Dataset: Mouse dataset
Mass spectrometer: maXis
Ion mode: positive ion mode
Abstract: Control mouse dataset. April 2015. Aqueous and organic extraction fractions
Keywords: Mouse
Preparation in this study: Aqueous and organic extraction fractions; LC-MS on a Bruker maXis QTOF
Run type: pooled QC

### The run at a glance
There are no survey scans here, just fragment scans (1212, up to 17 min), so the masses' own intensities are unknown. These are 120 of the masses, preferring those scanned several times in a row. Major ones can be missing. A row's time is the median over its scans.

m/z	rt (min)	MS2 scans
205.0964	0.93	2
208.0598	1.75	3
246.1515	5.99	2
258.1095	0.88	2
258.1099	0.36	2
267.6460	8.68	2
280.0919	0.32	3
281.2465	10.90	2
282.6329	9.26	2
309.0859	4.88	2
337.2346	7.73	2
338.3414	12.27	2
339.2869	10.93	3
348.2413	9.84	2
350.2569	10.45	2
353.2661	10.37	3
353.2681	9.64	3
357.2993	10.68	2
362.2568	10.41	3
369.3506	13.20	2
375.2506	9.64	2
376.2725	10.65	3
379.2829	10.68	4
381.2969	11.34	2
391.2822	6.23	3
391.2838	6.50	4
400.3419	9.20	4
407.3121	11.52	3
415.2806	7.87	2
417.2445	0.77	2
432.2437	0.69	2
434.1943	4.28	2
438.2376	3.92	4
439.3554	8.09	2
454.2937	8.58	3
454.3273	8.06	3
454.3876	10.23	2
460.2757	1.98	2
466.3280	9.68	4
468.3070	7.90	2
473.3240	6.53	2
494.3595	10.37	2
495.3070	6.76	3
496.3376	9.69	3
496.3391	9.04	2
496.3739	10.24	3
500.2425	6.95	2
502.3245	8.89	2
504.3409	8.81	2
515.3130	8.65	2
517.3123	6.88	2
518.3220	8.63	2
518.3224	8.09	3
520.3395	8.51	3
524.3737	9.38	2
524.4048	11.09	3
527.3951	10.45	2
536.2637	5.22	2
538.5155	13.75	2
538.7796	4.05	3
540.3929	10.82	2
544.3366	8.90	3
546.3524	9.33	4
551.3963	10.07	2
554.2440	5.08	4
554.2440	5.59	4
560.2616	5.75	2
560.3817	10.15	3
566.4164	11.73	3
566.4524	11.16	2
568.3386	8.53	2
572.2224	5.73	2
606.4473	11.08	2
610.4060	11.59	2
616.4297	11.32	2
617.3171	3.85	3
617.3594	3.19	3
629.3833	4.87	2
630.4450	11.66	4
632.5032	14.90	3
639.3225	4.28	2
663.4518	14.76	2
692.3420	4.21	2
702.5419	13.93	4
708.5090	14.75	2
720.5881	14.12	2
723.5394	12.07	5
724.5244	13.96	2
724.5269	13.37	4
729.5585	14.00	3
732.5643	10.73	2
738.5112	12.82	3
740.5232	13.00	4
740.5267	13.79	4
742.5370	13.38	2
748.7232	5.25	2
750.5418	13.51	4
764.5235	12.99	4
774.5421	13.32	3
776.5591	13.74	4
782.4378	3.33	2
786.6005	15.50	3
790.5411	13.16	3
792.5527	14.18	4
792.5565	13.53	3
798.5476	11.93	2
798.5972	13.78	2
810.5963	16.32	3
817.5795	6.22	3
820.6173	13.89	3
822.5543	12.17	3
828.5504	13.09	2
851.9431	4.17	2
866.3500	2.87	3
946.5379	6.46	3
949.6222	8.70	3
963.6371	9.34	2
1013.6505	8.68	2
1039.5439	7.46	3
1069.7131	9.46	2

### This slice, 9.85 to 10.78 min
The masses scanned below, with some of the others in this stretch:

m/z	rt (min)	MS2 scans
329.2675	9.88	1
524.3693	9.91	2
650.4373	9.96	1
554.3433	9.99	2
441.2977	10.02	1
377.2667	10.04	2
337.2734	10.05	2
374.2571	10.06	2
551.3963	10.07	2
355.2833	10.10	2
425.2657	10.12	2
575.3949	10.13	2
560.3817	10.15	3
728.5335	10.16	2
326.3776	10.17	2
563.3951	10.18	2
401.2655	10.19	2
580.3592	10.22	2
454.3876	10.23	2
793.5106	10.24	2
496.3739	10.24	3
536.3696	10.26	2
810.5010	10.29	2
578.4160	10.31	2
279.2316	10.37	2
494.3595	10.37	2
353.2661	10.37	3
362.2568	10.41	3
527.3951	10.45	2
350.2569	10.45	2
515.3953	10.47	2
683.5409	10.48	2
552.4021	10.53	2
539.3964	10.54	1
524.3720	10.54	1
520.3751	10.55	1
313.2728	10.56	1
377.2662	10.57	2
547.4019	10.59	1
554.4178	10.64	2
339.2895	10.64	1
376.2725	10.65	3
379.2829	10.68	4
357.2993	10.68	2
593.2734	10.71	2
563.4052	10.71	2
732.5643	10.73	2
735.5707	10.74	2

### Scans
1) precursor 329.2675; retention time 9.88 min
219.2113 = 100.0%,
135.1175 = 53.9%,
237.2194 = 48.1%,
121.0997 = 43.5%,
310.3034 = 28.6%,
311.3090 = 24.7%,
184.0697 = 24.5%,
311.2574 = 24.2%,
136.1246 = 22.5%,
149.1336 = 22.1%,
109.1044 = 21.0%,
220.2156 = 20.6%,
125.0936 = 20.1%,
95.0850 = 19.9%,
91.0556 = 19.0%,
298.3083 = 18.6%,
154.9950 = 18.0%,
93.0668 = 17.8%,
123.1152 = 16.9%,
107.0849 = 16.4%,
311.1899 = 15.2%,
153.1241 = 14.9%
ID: Probably MG 16:1, C19H36O4, as [M+H]+. Some main peaks are unassigned, so the spectrum may be mixed.

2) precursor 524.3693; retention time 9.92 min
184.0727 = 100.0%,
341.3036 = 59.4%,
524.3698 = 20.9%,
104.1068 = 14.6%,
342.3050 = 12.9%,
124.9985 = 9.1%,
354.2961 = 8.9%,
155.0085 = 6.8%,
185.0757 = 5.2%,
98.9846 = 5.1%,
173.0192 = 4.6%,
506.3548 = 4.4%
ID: Lipid: LPC 18:0 (C26H54NO7P, [M+H]+).
Peaks:
  98.9846: H4O4P+
  104.1068: C5H14NO+
  124.9985: C2H6O4P+
  173.0192: C3H10O6P+
  341.3036: C21H41O3+ (loss of C5H14NO4P)
  524.3698: C26H55NO7P+ precursor

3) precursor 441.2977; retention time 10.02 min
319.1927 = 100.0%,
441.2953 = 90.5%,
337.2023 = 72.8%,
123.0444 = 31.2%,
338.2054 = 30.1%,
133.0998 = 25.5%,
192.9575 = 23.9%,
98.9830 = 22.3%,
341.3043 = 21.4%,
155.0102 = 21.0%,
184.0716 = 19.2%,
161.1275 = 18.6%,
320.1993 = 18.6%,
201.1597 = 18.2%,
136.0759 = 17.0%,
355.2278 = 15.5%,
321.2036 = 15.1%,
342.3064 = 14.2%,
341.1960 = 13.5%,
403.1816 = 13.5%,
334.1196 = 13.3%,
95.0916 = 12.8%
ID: By mass alone: 136.0759 C8H10NO+, 123.0444 C7H7O2+. Often a marker: 136.0759 (tyrosine immonium); isomers are possible.

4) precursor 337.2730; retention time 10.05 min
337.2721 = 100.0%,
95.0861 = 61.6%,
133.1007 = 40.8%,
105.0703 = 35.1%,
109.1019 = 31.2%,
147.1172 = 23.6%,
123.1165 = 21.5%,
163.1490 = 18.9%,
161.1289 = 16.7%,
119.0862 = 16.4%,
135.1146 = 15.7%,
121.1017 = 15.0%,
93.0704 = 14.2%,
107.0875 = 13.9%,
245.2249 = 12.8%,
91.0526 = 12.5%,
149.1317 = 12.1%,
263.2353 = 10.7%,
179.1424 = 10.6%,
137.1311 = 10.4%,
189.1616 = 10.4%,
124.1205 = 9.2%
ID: Ion formula C21H37O3+; adduct and structure open.
Peaks:
  93.0704: C7H9+
  95.0861: C7H11+
  105.0703: C8H9+
  109.1019: C8H13+
  119.0862: C9H11+
  121.1017: C9H13+
  123.1165: C9H15+
  133.1007: C10H13+
  137.1311: C10H17+
  147.1172: C11H15+ (loss of C10H22O3)
  149.1317: C11H17+ (loss of C10H20O3)
  179.1424: C12H19O+ (loss of C9H18O2)
  245.2249: C18H29+ (loss of C3H8O3)
  263.2353: C18H31O+ (loss of C3H6O2)
  337.2721: C21H37O3+ precursor

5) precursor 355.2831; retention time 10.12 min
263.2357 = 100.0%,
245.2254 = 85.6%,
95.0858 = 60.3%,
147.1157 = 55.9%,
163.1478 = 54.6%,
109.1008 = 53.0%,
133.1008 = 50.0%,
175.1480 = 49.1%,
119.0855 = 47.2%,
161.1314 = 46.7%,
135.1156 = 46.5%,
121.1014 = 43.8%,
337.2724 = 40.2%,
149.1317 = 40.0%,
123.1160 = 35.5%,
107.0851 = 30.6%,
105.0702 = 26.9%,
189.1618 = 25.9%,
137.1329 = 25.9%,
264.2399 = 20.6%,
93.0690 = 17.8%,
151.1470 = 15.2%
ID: Level 3: C21H38O4 | [M+H]+ | MG 18:2 or isomer.
Peaks:
  93.0690: C7H9+
  95.0858: C7H11+
  105.0702: C8H9+
  107.0851: C8H11+
  109.1008: C8H13+
  119.0855: C9H11+
  121.1014: C9H13+
  123.1160: C9H15+
  133.1008: C10H13+
  135.1156: C10H15+
  137.1329: C10H17+
  147.1157: C11H15+
  149.1317: C11H17+
  151.1470: C11H19+
  161.1314: C12H17+
  163.1478: C12H19+ (loss of C9H20O4)
  175.1480: C13H19+
  189.1618: C14H21+
  245.2254: C18H29+
  263.2357: C18H31O+ (loss of C3H8O3)
  337.2724: C21H37O3+ (loss of H2O)

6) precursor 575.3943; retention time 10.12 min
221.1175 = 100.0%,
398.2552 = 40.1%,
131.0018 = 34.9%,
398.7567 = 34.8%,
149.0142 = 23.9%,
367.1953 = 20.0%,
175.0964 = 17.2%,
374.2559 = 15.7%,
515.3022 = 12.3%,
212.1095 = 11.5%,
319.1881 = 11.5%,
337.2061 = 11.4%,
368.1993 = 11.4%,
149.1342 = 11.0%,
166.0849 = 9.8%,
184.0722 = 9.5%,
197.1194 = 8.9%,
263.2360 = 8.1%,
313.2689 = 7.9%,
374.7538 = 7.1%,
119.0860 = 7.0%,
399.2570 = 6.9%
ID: By mass alone: 119.0860 C9H11+.

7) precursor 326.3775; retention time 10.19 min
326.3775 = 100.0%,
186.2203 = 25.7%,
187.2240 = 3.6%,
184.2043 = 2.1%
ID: [M]+ of C22H48N: Didecyl-dimethylammonium, CCCCCCCCCC[N+](C)(C)CCCCCCCCCC, or an isomer much like it.
Peaks:
  184.2043: C12H26N+ (loss of C10H22)
  186.2203: C12H28N+ (loss of C10H20)
  326.3775: C22H48N+ precursor

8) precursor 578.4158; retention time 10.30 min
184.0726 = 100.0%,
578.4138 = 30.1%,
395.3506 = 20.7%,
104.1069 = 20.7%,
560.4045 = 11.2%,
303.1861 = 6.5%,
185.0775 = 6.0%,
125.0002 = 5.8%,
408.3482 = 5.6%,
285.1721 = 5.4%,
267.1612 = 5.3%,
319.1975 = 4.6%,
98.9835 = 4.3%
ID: [M+H]+ of LPC 22:1, C30H60NO7P (rule-based lipid annotation).
Peaks:
  98.9835: H4O4P+
  104.1069: C5H14NO+
  125.0002: C2H6O4P+
  395.3506: C25H47O3+ (loss of C5H14NO4P)
  408.3482: C25H46NO3+
  560.4045: C30H59NO6P+ (loss of H2O)
  578.4138: C30H61NO7P+ precursor

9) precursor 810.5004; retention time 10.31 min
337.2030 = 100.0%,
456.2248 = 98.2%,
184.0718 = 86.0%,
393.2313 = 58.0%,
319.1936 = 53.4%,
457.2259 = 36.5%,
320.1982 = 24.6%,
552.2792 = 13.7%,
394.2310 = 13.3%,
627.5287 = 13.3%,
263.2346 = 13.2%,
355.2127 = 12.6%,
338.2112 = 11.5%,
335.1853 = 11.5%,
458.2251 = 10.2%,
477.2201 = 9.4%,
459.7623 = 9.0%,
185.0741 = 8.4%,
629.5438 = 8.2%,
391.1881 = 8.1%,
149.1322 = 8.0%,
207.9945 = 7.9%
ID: Level 4: C47H73NO8P+.
Peaks:
  149.1322: C11H17+
  263.2346: C18H31O+
  319.1936: C22H25NO+•
  335.1853: C19H27O5+
  337.2030: C22H27NO2+•
  338.2112: C22H28NO2+
  477.2201: C29H34O4P+
  552.2792: C29H45O8P+•

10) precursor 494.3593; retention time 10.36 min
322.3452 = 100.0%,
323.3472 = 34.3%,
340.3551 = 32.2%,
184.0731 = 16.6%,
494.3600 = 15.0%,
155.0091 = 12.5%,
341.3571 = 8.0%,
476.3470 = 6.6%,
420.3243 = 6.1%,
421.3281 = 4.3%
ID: Lipid LPE O-20:1 (C25H52NO6P, [M+H]+); chains and positions are not fixed.
Peaks:
  155.0091: C3H8O5P+
  322.3452: C22H44N+ (loss of C3H9O6P)
  340.3551: C22H46NO+ (loss of C3H7O5P)
  420.3243: C22H47NO4P+ (loss of C3H6O2)
  476.3470: C25H51NO5P+ (loss of H2O)
  494.3600: C25H53NO6P+ precursor

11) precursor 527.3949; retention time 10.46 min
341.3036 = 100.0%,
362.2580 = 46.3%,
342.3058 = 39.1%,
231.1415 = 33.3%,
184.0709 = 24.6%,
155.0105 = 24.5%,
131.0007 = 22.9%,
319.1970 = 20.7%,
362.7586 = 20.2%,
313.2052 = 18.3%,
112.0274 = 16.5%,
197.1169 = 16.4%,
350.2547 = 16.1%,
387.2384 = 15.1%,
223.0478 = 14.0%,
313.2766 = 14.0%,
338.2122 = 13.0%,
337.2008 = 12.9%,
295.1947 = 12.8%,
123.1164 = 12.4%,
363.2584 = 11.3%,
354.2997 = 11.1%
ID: By mass alone: 123.1164 C9H15+.

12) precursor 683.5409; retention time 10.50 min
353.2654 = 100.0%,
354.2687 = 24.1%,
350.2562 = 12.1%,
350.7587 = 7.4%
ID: Ion formula C38H76NaO8+; adduct and structure open.

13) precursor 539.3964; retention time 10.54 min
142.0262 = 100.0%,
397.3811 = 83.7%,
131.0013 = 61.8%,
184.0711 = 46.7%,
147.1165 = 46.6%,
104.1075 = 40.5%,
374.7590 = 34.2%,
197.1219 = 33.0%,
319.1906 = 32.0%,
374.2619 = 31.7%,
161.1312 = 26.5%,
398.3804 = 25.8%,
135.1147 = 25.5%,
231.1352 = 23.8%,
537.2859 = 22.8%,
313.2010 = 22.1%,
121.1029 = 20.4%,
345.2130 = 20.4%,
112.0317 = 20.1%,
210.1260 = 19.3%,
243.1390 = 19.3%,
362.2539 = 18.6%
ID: By mass alone: 147.1165 C11H15+, 104.1075 C5H14NO+. Often a marker: 104.1075 (choline); isomers are possible.

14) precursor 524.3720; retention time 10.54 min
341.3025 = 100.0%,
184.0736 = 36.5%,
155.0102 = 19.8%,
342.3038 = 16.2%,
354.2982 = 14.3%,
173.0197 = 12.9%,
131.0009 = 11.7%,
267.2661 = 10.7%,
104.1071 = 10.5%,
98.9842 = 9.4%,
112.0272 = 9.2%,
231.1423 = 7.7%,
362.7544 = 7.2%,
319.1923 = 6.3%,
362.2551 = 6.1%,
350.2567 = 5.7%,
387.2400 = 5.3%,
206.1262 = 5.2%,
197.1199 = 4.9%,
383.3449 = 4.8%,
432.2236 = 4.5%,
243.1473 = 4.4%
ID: LPC 18:0, C26H54NO7P, [M+H]+; lysophosphatidylcholine by its class-specific fragments. The spectrum gives chain length, not branching or attachment site.
Peaks:
  98.9842: H4O4P+
  104.1071: C5H14NO+
  155.0102: C3H8O5P+
  173.0197: C3H10O6P+
  267.2661: C18H35O+
  341.3025: C21H41O3+ (loss of C5H14NO4P)
  354.2982: C21H40NO3+

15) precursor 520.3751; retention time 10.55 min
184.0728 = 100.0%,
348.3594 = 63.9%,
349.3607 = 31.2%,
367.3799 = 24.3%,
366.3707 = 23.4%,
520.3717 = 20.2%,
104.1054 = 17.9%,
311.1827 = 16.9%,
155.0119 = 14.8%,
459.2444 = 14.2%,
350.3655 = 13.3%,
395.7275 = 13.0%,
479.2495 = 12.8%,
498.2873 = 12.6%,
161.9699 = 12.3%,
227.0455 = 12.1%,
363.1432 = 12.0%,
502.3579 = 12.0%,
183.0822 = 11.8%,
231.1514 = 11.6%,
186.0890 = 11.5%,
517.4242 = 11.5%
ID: Tentative composition C27H55NO6P+.

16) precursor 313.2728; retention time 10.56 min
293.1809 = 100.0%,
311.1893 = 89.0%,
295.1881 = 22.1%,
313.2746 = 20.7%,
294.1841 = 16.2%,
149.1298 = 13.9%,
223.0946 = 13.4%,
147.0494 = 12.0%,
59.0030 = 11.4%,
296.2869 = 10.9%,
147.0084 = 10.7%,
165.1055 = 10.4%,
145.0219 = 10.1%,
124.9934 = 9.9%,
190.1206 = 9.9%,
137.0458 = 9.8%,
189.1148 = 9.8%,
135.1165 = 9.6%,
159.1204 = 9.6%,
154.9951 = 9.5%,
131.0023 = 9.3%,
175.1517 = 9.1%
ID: Tentative composition C19H37O3+. This scan alone may not settle the call. Some main peaks are unassigned, so the spectrum may be mixed.

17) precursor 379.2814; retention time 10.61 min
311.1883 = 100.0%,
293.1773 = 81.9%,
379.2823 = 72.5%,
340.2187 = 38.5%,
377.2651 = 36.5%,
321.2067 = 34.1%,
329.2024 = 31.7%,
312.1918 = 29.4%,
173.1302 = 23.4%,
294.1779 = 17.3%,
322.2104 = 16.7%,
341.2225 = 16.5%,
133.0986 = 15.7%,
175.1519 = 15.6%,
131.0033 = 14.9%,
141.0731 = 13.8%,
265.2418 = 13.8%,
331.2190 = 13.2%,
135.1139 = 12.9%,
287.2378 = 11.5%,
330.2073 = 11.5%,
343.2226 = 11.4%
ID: Ion formula C21H40NaO4+; adduct and structure open. This ion alone may not settle the call. Some main peaks are unassigned, so the spectrum may be mixed.

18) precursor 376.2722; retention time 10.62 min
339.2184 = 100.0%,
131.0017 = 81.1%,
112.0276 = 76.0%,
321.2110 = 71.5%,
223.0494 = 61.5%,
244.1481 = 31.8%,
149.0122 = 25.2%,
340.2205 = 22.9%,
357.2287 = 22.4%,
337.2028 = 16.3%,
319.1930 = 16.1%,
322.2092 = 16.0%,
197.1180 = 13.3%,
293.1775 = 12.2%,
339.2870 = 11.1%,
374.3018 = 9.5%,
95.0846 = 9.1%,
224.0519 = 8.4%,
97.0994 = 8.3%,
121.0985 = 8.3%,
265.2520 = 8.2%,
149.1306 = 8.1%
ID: By mass alone: 95.0846 C7H11+.

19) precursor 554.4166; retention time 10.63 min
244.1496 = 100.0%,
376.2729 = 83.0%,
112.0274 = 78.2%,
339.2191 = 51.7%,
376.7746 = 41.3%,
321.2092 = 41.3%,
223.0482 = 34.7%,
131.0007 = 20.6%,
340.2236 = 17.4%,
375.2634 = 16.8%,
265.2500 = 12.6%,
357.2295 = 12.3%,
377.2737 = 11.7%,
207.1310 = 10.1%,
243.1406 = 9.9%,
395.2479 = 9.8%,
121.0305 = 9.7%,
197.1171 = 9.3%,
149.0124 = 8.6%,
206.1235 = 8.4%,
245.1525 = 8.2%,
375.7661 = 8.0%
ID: Unknown.

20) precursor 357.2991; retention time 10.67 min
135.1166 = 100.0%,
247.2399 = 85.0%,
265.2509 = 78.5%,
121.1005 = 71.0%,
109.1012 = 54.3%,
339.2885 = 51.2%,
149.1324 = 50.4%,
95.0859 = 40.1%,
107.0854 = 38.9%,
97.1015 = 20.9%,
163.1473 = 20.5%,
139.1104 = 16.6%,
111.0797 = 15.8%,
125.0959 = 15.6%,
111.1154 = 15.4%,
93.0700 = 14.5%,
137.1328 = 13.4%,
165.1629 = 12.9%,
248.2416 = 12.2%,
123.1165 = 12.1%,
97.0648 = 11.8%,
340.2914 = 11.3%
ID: C21H40O4, [M+H]+: MG 18:1 or an isomer (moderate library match).
Peaks:
  93.0700: C7H9+
  95.0859: C7H11+
  97.0648: C6H9O+
  97.1015: C7H13+
  107.0854: C8H11+
  109.1012: C8H13+
  111.0797: C7H11O+
  111.1154: C8H15+
  121.1005: C9H13+
  123.1165: C9H15+
  125.0959: C8H13O+
  135.1166: C10H15+
  137.1328: C10H17+
  139.1104: C9H15O+
  149.1324: C11H17+
  163.1473: C12H19+
  165.1629: C12H21+ (loss of C9H20O4)
  247.2399: C18H31+
  265.2509: C18H33O+ (loss of C3H8O3)
  339.2885: C21H39O3+ (loss of H2O)

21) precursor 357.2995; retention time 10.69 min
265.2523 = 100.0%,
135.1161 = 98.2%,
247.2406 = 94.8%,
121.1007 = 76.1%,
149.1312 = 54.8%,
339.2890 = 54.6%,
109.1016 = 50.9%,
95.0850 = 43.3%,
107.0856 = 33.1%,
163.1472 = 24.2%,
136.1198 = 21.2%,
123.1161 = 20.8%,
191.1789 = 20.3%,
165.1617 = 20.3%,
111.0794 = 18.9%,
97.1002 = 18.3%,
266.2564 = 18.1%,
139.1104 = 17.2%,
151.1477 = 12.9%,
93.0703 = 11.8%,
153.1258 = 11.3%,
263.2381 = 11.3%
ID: Level 3: C21H40O4 | [M+H]+ | MG 18:1 or isomer. The chain is known only by its carbons and double bonds.
Peaks:
  93.0703: C7H9+
  95.0850: C7H11+
  97.1002: C7H13+
  107.0856: C8H11+
  109.1016: C8H13+
  111.0794: C7H11O+
  121.1007: C9H13+
  123.1161: C9H15+
  135.1161: C10H15+
  139.1104: C9H15O+
  149.1312: C11H17+
  151.1477: C11H19+
  153.1258: C10H17O+
  163.1472: C12H19+
  191.1789: C14H23+
  247.2406: C18H31+
  265.2523: C18H33O+ (loss of C3H8O3)
  339.2890: C21H39O3+ (loss of H2O)

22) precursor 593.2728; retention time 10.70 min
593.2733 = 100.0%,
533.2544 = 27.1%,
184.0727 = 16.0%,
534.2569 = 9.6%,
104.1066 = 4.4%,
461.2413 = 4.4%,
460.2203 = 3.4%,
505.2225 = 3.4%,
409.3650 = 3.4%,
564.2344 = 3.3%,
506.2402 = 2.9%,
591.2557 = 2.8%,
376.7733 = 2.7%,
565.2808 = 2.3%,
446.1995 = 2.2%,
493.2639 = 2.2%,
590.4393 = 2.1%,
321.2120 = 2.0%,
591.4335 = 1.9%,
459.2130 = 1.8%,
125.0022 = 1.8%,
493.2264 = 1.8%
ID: Mass differences fit C2H4O2 to 533.2544. By mass alone: 104.1066 C5H14NO+. Often a marker: 104.1066 (choline); isomers are possible.

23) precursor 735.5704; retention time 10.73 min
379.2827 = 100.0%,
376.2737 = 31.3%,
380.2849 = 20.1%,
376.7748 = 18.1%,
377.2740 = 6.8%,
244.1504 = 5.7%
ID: Comes out with scan 20, and the two masses fit one molecule, C21H40O4, as [M+H]+ there and [2M+Na]+ here. So this ion is probably C42H80NaO8+.

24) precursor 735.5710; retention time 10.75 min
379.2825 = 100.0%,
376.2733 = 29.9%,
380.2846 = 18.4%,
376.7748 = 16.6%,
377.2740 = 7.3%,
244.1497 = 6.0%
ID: Appears at about the same time as scan 20, and together they fit one molecule, C21H40O4, as [M+H]+ there and [2M+Na]+ here. The ion is then C42H80NaO8+.

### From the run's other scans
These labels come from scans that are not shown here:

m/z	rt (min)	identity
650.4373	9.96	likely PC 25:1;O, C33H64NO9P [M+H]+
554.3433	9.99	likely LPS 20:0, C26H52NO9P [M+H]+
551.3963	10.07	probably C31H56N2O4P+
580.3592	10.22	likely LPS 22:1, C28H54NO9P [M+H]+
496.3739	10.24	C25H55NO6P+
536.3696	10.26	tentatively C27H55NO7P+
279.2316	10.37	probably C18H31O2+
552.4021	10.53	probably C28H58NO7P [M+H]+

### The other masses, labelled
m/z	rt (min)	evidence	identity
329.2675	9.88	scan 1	likely MG 16:1, C19H36O4 [M+H]+ (the spectrum may be mixed)
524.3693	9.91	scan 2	LPC 18:0, C26H54NO7P [M+H]+
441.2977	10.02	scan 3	no label
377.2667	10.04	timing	probably [M+Na]+ of the molecule that gives 355.2833 (tentatively MG 18:2 or an isomer)
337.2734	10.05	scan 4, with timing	probably [M+H-H2O]+ of the molecule that gives 355.2833 (tentatively MG 18:2 or an isomer)
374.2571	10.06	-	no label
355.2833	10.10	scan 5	tentatively MG 18:2 or an isomer, C21H38O4 [M+H]+
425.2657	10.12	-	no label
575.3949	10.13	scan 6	no label
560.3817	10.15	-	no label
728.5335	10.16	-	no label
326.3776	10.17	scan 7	Didecyl-dimethylammonium or an isomer, C22H48N [M]+, usually a lab contaminant
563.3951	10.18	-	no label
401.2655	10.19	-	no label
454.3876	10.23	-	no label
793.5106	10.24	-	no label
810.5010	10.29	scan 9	C47H73NO8P+
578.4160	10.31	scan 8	LPC 22:1, C30H60NO7P [M+H]+
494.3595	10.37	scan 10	LPE O-20:1, C25H52NO6P [M+H]+
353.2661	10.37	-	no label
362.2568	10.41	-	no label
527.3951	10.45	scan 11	no label
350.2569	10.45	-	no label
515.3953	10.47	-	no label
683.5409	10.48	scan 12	C38H76NaO8+
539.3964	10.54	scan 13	no label
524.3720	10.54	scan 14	LPC 18:0, C26H54NO7P [M+H]+
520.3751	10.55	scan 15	tentatively C27H55NO6P+
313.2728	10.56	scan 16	tentatively C19H37O3+ (the spectrum may be mixed)
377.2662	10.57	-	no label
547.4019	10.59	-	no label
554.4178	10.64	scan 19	no label
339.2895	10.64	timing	probably [M+H-H2O]+ of the molecule that gives 357.2993 (tentatively MG 18:1 or an isomer)
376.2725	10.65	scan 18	no label
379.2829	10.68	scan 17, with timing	probably [M+Na]+ of the molecule that gives 357.2993 (tentatively MG 18:1 or an isomer)
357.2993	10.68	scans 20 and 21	tentatively MG 18:1 or an isomer, C21H40O4 [M+H]+
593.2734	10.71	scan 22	no label
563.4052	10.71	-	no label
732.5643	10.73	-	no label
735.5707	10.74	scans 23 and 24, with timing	probably [2M+Na]+ of the molecule that gives 357.2993 (tentatively MG 18:1 or an isomer)

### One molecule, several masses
- At 10.10 min, 3 masses probably come from one molecule, tentatively MG 18:2 or an isomer (C21H38O4): 355.2833 [M+H]+, 377.2667 [M+Na]+ and 337.2734 [M+H-H2O]+.
- At 10.68 min, 4 masses probably come from one molecule, tentatively MG 18:1 or an isomer (C21H40O4): 357.2993 [M+H]+, 379.2829 [M+Na]+, 339.2895 [M+H-H2O]+ and 735.5707 [2M+Na]+.